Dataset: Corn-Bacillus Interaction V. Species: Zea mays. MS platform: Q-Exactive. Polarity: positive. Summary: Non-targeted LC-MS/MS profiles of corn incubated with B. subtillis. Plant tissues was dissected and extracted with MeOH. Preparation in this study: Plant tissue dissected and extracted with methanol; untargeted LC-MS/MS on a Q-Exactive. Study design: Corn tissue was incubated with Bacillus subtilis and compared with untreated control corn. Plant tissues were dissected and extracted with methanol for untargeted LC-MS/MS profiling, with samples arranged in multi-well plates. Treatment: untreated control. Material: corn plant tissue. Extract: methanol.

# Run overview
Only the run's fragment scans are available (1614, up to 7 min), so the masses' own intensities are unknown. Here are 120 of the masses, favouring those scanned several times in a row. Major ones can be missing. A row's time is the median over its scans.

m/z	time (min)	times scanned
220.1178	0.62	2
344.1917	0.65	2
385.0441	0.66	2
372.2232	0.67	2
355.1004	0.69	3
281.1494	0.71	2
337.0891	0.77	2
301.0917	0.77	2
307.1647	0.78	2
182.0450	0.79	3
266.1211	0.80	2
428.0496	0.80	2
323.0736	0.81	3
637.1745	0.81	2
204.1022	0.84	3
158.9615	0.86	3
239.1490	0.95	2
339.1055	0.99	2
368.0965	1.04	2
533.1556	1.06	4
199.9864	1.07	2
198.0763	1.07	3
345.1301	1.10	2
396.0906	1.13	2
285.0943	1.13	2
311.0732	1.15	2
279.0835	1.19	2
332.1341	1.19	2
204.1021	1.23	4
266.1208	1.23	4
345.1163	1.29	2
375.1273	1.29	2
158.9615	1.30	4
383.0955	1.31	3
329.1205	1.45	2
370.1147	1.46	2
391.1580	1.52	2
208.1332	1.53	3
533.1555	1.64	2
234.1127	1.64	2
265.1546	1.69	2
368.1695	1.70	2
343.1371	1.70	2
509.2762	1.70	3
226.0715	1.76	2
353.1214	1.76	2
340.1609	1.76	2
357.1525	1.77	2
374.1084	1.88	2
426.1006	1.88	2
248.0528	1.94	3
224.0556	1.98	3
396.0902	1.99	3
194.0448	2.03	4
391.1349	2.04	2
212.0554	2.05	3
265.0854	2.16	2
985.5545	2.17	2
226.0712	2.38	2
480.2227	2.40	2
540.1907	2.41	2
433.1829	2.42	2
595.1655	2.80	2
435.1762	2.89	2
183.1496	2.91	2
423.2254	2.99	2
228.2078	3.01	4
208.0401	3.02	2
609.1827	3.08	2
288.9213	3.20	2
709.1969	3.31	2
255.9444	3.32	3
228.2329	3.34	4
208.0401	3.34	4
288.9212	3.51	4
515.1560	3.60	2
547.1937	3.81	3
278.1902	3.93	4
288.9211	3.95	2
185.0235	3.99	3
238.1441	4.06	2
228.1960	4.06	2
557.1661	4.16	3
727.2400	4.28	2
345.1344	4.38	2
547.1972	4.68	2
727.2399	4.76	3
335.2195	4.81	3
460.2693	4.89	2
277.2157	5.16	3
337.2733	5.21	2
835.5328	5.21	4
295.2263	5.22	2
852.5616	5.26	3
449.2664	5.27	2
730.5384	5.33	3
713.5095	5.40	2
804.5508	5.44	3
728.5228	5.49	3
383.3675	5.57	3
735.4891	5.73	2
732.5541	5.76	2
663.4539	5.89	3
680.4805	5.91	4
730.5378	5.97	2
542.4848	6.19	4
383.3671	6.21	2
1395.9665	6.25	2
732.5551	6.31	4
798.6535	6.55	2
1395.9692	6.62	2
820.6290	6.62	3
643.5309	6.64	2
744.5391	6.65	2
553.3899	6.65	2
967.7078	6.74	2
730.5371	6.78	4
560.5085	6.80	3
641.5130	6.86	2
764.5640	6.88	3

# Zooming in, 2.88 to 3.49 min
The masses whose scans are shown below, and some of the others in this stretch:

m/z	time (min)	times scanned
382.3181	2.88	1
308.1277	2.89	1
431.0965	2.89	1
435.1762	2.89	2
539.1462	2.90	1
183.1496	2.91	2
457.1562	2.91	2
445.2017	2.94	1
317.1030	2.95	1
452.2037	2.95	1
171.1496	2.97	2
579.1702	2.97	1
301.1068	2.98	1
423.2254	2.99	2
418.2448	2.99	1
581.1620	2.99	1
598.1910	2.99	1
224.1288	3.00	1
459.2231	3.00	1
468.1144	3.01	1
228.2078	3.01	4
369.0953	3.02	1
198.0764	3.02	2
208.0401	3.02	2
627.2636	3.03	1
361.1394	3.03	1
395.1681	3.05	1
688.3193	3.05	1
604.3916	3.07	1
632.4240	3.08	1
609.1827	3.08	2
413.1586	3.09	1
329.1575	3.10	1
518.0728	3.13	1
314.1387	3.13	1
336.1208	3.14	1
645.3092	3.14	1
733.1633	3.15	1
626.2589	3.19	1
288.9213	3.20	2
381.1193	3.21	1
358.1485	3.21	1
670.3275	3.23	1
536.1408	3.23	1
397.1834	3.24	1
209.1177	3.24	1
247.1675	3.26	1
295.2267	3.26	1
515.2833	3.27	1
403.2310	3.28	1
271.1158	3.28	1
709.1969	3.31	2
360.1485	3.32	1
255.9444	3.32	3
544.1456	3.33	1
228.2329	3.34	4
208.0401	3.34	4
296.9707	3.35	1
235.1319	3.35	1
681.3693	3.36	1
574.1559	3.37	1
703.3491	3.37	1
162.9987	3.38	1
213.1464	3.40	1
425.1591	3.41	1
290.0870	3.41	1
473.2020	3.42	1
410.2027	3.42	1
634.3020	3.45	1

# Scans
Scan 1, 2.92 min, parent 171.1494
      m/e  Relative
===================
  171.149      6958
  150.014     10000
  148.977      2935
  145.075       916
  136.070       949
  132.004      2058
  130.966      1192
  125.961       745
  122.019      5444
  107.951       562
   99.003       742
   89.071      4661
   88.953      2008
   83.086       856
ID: Ion formula probably C9H19N2O+. The call may need more than this one scan. Some main peaks are unassigned, so the spectrum may be mixed.

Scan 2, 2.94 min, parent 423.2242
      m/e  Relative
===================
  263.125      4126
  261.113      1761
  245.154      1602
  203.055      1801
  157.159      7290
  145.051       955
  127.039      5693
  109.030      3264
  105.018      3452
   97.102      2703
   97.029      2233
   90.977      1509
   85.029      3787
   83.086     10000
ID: Ion formula probably C19H35O10+. Another ion of the same compound would help confirm this. Estimated probability 0.64.
Peaks:
- 83.086 = C6H11+
- 85.029 = C4H5O2+
- 97.029 = C5H5O2+
- 97.102 = C7H13+
- 105.018 = C3H5O4+
- 127.039 = C6H7O3+
- 157.159 = C10H21O+
- 203.055 = C8H11O6+
- 245.154 = C16H21O2+

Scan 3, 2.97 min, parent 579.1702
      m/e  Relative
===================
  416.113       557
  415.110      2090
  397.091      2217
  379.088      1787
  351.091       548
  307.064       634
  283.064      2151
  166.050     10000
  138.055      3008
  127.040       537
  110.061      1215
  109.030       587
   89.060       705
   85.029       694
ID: Ion formula C27H31O14+; adduct and structure open. This scan alone may not settle the call. Some main peaks are unassigned, so the spectrum may be mixed.

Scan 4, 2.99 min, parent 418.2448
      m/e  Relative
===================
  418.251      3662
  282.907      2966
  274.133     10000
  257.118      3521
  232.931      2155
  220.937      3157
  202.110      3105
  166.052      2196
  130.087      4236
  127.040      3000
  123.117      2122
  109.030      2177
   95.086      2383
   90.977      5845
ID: Small ions: 130.087 C6H12NO2+, 127.040 C6H7O3+, 123.117 C9H15+, 109.030 C6H5O2+, 95.086 C7H11+. Formula: undetermined. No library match.

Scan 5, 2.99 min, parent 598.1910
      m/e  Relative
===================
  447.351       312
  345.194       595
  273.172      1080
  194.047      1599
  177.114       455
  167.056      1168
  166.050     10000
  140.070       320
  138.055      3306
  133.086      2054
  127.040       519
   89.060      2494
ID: Small ions: 133.086 C6H13O3+, 127.040 C6H7O3+, 89.060 C4H9O2+. Possible markers: 133.086 (polyethylene glycol unit), 89.060 (polyethylene glycol unit). Formula: undetermined. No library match.

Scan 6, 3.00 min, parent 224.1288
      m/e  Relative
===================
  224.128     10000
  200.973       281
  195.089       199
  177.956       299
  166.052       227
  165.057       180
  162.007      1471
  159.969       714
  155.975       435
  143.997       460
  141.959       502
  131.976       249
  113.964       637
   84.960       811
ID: Ion formula probably C12H18NO3+. The call may need more than this one scan.

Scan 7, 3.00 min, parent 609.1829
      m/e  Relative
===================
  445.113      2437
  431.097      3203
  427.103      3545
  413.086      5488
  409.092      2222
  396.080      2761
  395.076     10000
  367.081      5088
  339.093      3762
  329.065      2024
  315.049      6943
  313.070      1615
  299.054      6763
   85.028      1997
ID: Ion formula C28H33O15+; adduct and structure open. Estimated probability 0.99. Likely class: Flavonoids.
Peaks:
- 85.028 = C4H5O2+
- 299.054 = C16H11O6+
- 313.070 = C17H13O6+
- 315.049 = C16H11O7+
- 329.065 = C17H13O7+
- 339.093 = C12H19O11+
- 367.081 = C20H15O7+
- 413.086 = C21H17O9+
- 427.103 = C22H19O9+
- 431.097 = C21H19O10+
- 445.113 = C22H21O10+

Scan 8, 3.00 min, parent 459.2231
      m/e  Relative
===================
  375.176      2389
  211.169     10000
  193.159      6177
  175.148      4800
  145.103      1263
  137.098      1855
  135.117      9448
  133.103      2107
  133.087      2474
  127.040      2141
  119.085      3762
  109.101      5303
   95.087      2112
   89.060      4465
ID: [M+H]+ of C22H34O10; a weak lead is CC1=CC(=O)CC(C)(C)C1CCC(C)OC1OC(COC(=O)CC(=O)O)C(O)C(O)C1O or something close to it. Estimated probability 0.67. Likely class: Fatty Acyls.
Peaks:
- 89.060 = C4H9O2+
- 95.087 = C7H11+
- 109.101 = C8H13+
- 119.085 = C9H11+
- 135.117 = C10H15+
- 175.148 = C13H19+
- 193.159 = C13H21O+
- 211.169 = C13H23O2+

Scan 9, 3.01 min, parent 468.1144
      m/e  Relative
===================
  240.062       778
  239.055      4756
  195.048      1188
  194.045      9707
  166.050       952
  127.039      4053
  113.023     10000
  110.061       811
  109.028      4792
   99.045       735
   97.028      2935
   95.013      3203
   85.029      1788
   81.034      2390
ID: Ion formula probably C20H22NO12+. Estimated probability 0.58.
Structure candidates for C20H21NO12 [M+H]+, most likely first:
- COc1ccc2c(c1)OC(OC1OC(COC(=O)c3ccco3)C(O)C(O)C1O)C(=O)N2O (in silico), p=0.14
- not listed, p=0.86
Peaks:
- 81.034 = C5H5O+
- 85.029 = C4H5O2+
- 95.013 = C5H3O2+
- 97.028 = C5H5O2+
- 99.045 = C5H7O2+
- 109.028 = C6H5O2+
- 113.023 = C5H5O3+
- 127.039 = C6H7O3+
- 166.050 = C8H8NO3+
- 194.045 = C9H8NO4+
- 239.055 = C11H11O6+

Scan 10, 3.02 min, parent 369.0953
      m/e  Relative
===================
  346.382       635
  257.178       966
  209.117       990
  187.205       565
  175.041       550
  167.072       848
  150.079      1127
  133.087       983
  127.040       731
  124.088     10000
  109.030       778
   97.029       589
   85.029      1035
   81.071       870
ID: C18H18NaO7+; most likely C18H18O7 as [M+Na]+. No structure assigned. Another ion of the same compound would help confirm this. Estimated probability 0.84.
Peaks:
- 81.071 = C6H9+
- 85.029 = C4H5O2+
- 97.029 = C5H5O2+
- 127.040 = C6H7O3+

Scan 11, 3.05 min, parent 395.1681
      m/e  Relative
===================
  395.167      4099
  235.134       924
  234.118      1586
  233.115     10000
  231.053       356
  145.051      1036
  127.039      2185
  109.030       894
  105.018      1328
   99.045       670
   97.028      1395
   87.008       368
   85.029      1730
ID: Ion formula probably C18H28NaO8+. Estimated probability 0.51.
Peaks:
- 85.029 = C4H5O2+
- 97.028 = C5H5O2+
- 99.045 = C5H7O2+
- 105.018 = C3H5O4+
- 127.039 = C6H7O3+
- 233.115 = C12H18NaO3+
- 235.134 = C14H19O3+
- 395.167 = C18H28NaO8+ precursor

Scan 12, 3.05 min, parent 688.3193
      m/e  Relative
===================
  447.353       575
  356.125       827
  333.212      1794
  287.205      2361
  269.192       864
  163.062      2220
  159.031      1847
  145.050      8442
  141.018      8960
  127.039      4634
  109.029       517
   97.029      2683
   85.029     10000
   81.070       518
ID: Ion formula probably C32H50NO15+. Estimated probability 0.82.
Peaks:
- 81.070 = C6H9+
- 85.029 = C4H5O2+
- 97.029 = C5H5O2+
- 109.029 = C6H5O2+
- 127.039 = C6H7O3+
- 141.018 = C6H5O4+
- 145.050 = C6H9O4+
- 159.031 = C9H5NO2+•
- 163.062 = C9H9NO2+•
- 269.192 = C19H25O+

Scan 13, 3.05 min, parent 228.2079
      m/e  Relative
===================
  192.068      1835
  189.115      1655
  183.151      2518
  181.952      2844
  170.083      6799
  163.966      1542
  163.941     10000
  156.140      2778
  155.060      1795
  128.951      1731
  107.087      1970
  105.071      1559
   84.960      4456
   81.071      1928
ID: Ion formula probably C12H26N3O+. This scan alone may not settle the call.

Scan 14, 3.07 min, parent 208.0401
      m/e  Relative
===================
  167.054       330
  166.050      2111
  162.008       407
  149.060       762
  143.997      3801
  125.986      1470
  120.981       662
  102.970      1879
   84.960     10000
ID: Reads as calcium adduct ion (CaC7H10N3O2+). This scan alone may not settle the call. Estimated probability 0.75.

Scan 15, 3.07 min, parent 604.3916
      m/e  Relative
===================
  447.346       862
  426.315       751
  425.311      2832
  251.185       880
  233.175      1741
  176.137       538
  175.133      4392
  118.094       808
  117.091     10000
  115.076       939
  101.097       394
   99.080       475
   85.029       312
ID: C27H58NO13+; most likely C27H54O13 as [M+NH4]+. No structure assigned. Estimated probability 0.82.
Structure candidates for C27H54O13 [M+NH4]+, most likely first:
- CC(O)COC(C)COC(C)COC(C)COC(C)COC(C)COC(C)COC1OC(CO)C(O)C(O)C1O (in silico), p=0.14
- CC(CO)OCC(C)OCC(C)OCC(C)OCC(C)OCC(C)OCC(C)OC1OC(CO)C(O)C(O)C1O (in silico), p=0.04
- not listed, p=0.82
Peaks:
- 99.080 = C6H11O+
- 115.076 = C6H11O2+
- 117.091 = C6H13O2+
- 175.133 = C9H19O3+
- 233.175 = C12H25O4+
- 251.185 = C12H27O5+
- 425.311 = C21H45O8+

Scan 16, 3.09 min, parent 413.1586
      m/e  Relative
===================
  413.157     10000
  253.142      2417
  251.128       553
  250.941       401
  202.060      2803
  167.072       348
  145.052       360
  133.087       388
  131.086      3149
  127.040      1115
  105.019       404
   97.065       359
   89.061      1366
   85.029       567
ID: Ion formula probably C21H26NaO7+. Estimated probability 0.69.
Peaks:
- 85.029 = C4H5O2+
- 89.061 = C4H9O2+
- 97.065 = C6H9O+
- 105.019 = C3H5O4+
- 131.086 = C10H11+
- 133.087 = C6H13O3+
- 202.060 = C10H11NaO3+•
- 251.128 = C14H19O4+
- 413.157 = C21H26NaO7+ precursor

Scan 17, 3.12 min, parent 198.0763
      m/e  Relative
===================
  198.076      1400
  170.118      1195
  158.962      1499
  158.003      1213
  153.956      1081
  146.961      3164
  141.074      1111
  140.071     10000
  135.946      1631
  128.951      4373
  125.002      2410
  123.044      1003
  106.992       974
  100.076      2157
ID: Ion formula probably C9H12NO4+. The call may need more than this one scan. Some main peaks are unassigned, so the spectrum may be mixed.

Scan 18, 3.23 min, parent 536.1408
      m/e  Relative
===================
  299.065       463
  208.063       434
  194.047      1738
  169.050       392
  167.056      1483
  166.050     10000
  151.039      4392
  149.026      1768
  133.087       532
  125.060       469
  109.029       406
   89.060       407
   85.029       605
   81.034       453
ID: Small ions: 133.087 C6H13O3+, 85.029 C4H5O2+. Formula: undetermined. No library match.

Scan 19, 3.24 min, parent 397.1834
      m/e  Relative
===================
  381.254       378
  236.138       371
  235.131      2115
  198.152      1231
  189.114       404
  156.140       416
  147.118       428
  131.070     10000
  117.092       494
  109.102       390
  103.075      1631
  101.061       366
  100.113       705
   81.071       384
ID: Ion formula probably C18H30NaO8+. This scan alone may not settle the call. Estimated probability 0.77.
Peaks:
- 103.075 = C5H11O2+
- 117.092 = C6H13O2+
- 131.070 = C6H11O3+
- 147.118 = C11H15+
- 235.131 = C12H20NaO3+

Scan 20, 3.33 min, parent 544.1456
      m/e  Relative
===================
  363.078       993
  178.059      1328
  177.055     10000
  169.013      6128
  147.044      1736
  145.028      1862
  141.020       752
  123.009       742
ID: C26H26NO12+; most likely C26H22O12 as [M+NH4]+. No structure assigned. Estimated probability 0.73.
Peaks:
- 145.028 = C9H5O2+
- 147.044 = C9H7O2+
- 169.013 = C7H5O5+
- 177.055 = C10H9O3+

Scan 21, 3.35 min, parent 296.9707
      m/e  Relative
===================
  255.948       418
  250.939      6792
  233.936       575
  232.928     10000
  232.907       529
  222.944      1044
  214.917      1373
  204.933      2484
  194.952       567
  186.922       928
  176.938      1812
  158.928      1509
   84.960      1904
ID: Reads as inorganic or metal-containing ion. Estimated probability 0.80.

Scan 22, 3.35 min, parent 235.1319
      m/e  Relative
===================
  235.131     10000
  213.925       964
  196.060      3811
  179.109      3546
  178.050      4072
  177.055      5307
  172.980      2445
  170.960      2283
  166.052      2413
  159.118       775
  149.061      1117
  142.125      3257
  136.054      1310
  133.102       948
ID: Ion formula C14H19O3+; adduct and structure open. This scan alone may not settle the call.

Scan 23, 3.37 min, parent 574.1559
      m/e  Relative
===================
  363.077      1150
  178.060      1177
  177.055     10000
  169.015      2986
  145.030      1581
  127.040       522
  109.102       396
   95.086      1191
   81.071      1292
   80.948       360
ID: Ion formula probably C27H28NO13+. Estimated probability 0.66.
Peaks:
- 81.071 = C6H9+
- 95.086 = C7H11+
- 127.040 = C6H7O3+
- 177.055 = C10H9O3+

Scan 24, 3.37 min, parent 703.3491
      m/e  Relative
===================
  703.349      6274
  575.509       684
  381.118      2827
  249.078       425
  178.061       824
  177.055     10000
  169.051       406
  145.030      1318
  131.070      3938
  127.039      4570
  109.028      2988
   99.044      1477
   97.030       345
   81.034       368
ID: Formula candidates: C40H46F3N4O4+ 0.83. Top candidate: [M+H]+ of C40H45F3N4O4. Assuming C40H46F3N4O4+: assigned ions: 131.070 C6H11O3+, 127.039 C6H7O3+, 109.028 C6H5O2+, 99.044 C5H7O2+. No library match.

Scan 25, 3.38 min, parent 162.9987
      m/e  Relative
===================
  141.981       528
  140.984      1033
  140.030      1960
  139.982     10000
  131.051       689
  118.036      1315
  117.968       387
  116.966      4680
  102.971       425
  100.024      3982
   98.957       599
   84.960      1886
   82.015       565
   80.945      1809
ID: Reads as inorganic or metal-containing ion. Estimated probability 0.80.

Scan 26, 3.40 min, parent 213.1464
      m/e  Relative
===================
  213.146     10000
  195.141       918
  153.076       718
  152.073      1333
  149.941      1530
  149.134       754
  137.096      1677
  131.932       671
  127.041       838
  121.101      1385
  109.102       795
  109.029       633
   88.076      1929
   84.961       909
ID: Formula: undetermined. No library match.

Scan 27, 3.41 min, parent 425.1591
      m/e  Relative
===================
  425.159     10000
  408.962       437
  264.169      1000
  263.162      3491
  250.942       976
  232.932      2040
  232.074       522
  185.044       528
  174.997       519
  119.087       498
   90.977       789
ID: Ion formula probably C22H26NaO7+. Another ion of the same compound would help confirm this.

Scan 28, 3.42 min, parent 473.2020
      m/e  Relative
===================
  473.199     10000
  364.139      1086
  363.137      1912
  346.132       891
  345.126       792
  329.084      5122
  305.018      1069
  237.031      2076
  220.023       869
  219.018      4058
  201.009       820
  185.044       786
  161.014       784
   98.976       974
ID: Ion formula C20H34NaO11+; adduct and structure open. Another ion of the same compound would help confirm this.

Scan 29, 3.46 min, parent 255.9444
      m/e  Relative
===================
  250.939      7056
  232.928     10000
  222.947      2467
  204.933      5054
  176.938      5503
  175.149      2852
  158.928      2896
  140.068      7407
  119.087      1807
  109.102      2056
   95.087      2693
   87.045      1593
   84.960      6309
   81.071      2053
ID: Reads as inorganic or metal-containing ion. Estimated probability 0.80.

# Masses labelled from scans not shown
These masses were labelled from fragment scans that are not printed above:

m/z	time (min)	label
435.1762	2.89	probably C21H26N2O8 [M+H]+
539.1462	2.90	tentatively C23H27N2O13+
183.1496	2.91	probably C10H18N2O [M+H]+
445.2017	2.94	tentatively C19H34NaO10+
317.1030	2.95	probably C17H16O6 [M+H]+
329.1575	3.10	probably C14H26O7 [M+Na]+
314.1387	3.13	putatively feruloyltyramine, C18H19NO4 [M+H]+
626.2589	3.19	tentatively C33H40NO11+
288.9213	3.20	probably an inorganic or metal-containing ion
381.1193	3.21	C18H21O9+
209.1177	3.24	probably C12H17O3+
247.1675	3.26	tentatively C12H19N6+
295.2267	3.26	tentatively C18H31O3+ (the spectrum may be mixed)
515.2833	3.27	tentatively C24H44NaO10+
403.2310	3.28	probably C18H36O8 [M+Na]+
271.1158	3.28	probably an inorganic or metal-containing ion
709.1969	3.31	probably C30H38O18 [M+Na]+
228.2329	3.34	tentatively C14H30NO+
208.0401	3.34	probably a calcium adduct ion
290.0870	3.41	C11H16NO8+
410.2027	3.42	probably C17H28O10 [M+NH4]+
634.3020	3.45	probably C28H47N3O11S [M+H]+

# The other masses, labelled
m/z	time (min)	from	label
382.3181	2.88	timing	probably [2M+NH4]+ of the molecule that gives 183.1496 (C10H18N2O)
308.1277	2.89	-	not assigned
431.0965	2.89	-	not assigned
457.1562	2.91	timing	probably [M+Na]+ of the molecule that gives 435.1762 (C21H26N2O8)
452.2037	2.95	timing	probably [M+NH4]+ of the molecule that gives 435.1762 (C21H26N2O8)
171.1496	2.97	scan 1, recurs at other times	tentatively C9H19N2O+ (the spectrum may be mixed) (perhaps background, or a peak's tail)
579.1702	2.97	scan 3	probably C27H31O14+ (the spectrum may be mixed)
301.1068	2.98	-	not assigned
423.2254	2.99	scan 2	tentatively C19H35O10+
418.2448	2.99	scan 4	not assigned
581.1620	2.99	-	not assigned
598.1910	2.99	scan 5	not assigned
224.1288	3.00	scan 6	tentatively C12H18NO3+
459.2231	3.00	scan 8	tentatively CC1=CC(=O)CC(C)(C)C1CCC(C)OC1OC(COC(=O)CC(=O)O)C(O)C(O)C1O or an isomer, C22H34O10 [M+H]+
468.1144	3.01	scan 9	tentatively C20H22NO12+
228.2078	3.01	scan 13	tentatively C12H26N3O+
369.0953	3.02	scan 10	probably C18H18O7 [M+Na]+
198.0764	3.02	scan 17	tentatively C9H12NO4+ (the spectrum may be mixed)
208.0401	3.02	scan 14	probably a calcium adduct ion
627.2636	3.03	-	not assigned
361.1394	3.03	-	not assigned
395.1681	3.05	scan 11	tentatively C18H28NaO8+
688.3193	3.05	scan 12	tentatively C32H50NO15+
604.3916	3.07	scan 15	probably C27H54O13 [M+NH4]+
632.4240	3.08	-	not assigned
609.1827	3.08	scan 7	C28H33O15+
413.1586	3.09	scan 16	tentatively C21H26NaO7+
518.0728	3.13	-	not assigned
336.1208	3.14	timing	probably [M+Na]+ of the molecule that gives 314.1387 (putatively feruloyltyramine)
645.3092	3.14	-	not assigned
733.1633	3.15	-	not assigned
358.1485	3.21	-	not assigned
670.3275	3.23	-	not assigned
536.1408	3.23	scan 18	not assigned
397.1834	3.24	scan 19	tentatively C18H30NaO8+
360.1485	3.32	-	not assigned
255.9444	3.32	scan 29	probably an inorganic or metal-containing ion
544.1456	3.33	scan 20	probably C26H22O12 [M+NH4]+
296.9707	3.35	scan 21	probably an inorganic or metal-containing ion
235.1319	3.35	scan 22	probably C14H19O3+
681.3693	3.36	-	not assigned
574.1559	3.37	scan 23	tentatively C27H28NO13+
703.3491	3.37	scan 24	not assigned
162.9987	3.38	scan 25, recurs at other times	probably an inorganic or metal-containing ion (perhaps background, or a peak's tail)
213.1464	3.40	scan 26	not assigned
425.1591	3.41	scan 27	tentatively C22H26NaO7+
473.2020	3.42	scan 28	probably C20H34NaO11+

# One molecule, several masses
- At 2.89 min, 3 masses probably come from one molecule, C21H26N2O8: 435.1762 [M+H]+, 457.1562 [M+Na]+ and 452.2037 [M+NH4]+.
- At 2.91 min, 2 masses probably come from one molecule, C10H18N2O: 183.1496 [M+H]+ and 382.3181 [2M+NH4]+.
- At 3.13 min, 2 masses probably come from one molecule, putatively feruloyltyramine (C18H19NO4): 314.1387 [M+H]+ and 336.1208 [M+Na]+.